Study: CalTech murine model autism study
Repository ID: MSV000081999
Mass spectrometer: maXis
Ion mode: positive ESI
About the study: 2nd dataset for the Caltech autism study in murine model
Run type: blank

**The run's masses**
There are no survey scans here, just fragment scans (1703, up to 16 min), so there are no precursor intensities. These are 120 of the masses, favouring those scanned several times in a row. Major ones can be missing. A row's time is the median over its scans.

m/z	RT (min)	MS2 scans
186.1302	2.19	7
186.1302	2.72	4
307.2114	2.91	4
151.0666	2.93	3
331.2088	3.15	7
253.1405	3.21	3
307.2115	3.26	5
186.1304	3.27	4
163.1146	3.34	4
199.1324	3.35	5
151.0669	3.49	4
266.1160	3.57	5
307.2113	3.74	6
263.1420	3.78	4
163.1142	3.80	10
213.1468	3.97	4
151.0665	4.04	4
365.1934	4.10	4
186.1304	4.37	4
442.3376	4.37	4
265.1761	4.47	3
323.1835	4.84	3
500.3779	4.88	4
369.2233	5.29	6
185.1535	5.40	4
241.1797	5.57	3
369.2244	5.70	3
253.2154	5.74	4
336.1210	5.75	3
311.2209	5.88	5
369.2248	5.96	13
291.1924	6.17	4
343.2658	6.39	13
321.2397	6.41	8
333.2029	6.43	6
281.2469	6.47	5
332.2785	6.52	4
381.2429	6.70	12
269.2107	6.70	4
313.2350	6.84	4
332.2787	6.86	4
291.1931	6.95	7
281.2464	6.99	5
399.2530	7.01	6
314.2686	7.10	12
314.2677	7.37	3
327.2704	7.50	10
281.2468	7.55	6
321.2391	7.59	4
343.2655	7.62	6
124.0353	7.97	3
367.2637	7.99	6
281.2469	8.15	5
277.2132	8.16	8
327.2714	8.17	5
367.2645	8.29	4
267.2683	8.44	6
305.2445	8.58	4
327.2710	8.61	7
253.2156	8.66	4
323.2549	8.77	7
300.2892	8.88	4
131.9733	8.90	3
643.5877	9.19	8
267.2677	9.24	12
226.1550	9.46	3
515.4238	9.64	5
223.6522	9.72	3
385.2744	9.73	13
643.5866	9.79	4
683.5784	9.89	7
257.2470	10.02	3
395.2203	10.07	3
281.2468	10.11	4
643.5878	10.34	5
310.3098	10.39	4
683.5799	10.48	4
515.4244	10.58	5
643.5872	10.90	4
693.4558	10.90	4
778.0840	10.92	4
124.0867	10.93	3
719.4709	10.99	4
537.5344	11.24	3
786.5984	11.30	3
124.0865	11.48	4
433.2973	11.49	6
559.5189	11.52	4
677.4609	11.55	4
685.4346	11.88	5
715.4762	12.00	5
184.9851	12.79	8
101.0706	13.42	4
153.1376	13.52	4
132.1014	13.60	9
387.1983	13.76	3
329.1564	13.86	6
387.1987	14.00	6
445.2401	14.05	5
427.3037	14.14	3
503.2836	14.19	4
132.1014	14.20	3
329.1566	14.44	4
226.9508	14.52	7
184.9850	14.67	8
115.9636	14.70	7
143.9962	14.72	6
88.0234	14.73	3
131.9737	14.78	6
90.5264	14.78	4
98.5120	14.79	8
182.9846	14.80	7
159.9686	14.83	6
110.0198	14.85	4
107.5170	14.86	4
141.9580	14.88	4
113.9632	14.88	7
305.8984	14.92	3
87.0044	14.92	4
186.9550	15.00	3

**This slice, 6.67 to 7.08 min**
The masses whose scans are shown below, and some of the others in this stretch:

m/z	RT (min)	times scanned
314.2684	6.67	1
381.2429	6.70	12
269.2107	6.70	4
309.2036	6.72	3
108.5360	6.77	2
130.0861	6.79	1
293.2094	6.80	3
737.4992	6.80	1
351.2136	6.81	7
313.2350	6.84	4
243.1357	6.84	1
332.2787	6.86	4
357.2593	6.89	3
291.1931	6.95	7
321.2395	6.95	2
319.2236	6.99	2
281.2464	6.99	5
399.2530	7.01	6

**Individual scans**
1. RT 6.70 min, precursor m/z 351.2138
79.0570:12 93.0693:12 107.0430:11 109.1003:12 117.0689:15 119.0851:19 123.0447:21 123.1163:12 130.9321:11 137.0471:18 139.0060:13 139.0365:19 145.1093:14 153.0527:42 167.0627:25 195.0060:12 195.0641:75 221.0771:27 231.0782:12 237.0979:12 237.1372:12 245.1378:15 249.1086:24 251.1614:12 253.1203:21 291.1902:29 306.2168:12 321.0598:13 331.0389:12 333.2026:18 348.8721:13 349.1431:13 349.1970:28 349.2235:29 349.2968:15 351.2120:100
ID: Ion formula probably C18H32NaO5+. The call may need more than this one scan.

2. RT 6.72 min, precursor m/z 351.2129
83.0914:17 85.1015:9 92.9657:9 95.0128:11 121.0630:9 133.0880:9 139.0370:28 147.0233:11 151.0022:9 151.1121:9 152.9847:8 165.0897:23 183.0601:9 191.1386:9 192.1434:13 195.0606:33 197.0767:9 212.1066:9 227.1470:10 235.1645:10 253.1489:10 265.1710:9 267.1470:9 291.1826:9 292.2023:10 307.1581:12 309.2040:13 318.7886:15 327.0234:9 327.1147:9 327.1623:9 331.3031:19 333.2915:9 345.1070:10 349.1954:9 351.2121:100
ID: Fragments with one fitting formula: 95.0128 C5H3O2+, 85.1015 C6H13+. Formula: undetermined. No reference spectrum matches.

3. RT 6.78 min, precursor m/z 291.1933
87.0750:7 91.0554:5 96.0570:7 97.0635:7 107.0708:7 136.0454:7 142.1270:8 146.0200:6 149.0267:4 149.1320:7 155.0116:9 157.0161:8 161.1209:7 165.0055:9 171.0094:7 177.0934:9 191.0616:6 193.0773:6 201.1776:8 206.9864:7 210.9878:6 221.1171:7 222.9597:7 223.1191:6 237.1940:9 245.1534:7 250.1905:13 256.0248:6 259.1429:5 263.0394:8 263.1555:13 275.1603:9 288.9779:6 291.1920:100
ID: Ion formula C16H28NaO3+; adduct and structure open. Another ion of the same compound would help confirm this.

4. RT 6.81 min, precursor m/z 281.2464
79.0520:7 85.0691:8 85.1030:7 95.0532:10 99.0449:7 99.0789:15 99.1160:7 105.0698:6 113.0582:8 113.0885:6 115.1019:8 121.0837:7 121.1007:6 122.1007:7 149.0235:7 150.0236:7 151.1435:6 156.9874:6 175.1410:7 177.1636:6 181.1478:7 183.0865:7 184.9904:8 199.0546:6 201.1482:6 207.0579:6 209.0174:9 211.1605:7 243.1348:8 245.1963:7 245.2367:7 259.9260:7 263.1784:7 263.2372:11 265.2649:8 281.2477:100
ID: Ion formula probably C18H33O2+.

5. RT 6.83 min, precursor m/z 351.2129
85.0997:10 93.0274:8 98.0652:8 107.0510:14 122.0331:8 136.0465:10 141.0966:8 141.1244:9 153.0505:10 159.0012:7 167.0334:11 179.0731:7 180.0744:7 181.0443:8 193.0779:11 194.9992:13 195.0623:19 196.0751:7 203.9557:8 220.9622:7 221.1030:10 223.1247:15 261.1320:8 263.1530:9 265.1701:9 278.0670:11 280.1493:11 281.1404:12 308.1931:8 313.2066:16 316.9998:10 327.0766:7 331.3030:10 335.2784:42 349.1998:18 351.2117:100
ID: Fragments with one fitting formula: 85.0997 C6H13+. Formula: undetermined. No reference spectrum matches.

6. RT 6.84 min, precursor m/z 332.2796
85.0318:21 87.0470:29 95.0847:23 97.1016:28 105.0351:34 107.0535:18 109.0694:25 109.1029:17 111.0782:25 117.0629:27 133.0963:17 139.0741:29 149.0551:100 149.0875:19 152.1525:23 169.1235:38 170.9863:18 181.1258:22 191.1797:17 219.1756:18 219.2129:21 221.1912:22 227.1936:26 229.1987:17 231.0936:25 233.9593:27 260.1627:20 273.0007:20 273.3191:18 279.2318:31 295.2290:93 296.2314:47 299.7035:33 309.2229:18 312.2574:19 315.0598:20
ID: Ion formula probably C18H38NO4+. The call may need more than this one scan. Much of the strong signal is not assigned to this ion.

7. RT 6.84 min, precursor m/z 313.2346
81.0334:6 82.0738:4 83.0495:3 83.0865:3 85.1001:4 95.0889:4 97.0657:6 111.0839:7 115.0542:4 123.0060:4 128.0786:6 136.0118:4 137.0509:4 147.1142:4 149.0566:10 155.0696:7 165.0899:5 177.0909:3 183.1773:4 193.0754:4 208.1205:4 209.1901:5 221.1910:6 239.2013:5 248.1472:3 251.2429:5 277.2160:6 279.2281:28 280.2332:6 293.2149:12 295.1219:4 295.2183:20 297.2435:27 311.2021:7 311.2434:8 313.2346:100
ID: Fragments with one fitting formula: 97.0657 C6H9O+, 85.1001 C6H13+, 83.0865 C6H11+. Formula: undetermined. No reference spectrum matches.

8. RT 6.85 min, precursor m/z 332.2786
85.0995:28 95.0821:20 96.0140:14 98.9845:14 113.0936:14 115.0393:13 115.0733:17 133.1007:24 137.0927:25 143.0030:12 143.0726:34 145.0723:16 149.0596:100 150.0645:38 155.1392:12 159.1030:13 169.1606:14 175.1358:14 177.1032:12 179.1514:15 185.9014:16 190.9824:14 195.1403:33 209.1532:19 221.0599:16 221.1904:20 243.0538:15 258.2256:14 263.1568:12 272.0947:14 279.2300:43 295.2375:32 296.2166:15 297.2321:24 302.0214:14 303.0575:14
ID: Ion formula probably C18H38NO4+. The call may need more than this one scan. Much of the strong signal is not assigned to this ion.

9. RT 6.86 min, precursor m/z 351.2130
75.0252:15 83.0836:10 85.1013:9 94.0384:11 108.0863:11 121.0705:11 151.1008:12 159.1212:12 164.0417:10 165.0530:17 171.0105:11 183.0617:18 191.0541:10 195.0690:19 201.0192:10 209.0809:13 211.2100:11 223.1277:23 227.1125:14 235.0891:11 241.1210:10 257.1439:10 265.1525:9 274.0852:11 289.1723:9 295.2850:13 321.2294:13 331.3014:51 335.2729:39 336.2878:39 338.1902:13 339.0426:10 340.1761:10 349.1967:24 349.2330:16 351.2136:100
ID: Fragments with one fitting formula: 85.1013 C6H13+. Formula: undetermined. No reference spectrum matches.

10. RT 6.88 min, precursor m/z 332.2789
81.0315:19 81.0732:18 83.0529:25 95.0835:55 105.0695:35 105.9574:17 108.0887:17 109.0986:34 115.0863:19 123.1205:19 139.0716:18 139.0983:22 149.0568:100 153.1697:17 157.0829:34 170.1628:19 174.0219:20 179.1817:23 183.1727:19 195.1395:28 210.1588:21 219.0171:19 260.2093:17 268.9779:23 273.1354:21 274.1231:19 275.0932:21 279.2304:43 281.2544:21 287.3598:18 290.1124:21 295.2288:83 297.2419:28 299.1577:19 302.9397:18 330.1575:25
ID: Ion formula probably C18H38NO4+. Another ion of the same compound would help confirm this. Much of the strong signal is not assigned to this ion.

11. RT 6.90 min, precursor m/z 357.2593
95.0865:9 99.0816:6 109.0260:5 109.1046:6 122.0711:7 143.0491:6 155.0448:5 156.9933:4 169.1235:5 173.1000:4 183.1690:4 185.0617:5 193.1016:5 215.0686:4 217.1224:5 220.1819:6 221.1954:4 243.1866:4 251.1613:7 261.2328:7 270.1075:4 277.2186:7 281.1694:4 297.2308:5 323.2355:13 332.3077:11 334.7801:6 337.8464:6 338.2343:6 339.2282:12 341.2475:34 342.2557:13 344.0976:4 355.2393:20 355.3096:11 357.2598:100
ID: Fragments with one fitting formula: 99.0816 C6H11O+, 95.0865 C7H11+. Formula: undetermined. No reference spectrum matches.

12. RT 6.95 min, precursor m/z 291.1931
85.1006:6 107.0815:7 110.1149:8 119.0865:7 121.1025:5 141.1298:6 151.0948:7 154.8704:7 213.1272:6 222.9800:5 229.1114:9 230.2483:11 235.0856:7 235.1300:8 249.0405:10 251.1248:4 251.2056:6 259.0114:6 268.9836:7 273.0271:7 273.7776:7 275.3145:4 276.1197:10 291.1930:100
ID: Ion formula probably C18H27O3+. The call may need more than this one scan.

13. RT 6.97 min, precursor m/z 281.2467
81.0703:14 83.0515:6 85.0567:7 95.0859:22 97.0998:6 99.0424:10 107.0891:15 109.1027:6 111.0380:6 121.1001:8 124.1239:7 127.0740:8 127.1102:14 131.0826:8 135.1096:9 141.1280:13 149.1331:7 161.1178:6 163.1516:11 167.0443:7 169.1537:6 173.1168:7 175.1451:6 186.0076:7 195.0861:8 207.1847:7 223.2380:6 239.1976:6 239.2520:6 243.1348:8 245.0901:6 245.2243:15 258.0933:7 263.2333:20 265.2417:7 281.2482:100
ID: Ion formula C18H33O2+; adduct and structure open.

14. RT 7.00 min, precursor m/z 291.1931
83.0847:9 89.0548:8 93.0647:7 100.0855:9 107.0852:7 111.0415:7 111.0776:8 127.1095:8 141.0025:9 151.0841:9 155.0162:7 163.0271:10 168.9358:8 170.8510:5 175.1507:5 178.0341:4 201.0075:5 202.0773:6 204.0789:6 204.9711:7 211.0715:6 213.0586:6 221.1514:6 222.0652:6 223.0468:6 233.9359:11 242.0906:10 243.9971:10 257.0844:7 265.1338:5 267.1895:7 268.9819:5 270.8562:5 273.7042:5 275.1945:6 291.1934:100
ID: Ion formula probably C18H27O3+. The call may need more than this one scan.

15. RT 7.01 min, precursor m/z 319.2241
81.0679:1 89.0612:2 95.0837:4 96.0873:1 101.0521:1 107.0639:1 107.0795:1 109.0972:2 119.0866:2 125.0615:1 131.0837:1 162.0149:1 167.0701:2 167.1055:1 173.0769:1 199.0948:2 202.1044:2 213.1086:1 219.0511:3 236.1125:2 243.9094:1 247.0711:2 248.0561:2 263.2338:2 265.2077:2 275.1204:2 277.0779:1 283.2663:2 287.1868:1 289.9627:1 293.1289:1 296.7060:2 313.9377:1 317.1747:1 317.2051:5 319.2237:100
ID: Ion formula probably C18H32NaO3+. Another ion of the same compound would help confirm this.

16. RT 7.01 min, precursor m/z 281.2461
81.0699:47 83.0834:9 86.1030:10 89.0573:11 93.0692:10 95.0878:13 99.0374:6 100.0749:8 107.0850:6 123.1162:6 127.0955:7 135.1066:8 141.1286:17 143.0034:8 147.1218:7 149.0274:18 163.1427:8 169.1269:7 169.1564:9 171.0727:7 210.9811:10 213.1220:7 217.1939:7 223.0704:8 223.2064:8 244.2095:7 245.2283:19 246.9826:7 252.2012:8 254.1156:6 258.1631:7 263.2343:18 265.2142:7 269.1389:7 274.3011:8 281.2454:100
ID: Ion formula probably C18H33O2+.

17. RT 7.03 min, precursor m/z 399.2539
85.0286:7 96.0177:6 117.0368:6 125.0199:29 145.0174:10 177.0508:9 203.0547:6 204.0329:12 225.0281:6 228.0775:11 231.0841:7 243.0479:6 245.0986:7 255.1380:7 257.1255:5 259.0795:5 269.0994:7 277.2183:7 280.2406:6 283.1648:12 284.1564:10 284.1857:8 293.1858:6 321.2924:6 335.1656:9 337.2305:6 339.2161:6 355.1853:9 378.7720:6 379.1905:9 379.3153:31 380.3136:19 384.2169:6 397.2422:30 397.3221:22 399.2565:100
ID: Fragments with one fitting formula: 96.0177 C3H2N3O+, 85.0286 C4H5O2+. Formula: undetermined. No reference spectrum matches.

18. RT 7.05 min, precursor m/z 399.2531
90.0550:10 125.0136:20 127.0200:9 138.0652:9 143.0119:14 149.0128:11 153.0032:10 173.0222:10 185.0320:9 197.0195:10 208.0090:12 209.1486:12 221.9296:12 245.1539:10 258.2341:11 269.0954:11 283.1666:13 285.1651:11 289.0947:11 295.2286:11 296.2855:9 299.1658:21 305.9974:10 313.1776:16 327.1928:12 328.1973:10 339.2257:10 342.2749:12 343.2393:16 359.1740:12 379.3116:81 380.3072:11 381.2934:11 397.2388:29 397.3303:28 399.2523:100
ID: Precursor loses C2H8NO4P to 258.2341. Fragments with one fitting formula: 90.0550 C3H8NO2+. Formula: undetermined. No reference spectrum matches.

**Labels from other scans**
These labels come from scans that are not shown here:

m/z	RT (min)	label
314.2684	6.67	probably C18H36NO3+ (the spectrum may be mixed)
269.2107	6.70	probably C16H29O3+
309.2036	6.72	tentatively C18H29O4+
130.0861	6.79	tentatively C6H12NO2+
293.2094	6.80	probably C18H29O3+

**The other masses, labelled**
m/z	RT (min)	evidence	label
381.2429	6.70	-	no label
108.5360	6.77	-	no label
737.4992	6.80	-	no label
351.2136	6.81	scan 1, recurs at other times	tentatively C18H32NaO5+ (perhaps background, or a peak's tail)
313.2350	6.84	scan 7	no label
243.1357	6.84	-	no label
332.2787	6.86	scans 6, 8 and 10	tentatively C18H38NO4+ (the spectrum may be mixed)
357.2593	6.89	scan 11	no label
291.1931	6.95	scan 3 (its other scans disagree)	probably C16H28NaO3+
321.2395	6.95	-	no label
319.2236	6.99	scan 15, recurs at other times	tentatively C18H32NaO3+ (perhaps background, or a peak's tail)
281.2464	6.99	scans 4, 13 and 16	tentatively C18H33O2+
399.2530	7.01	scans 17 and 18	no label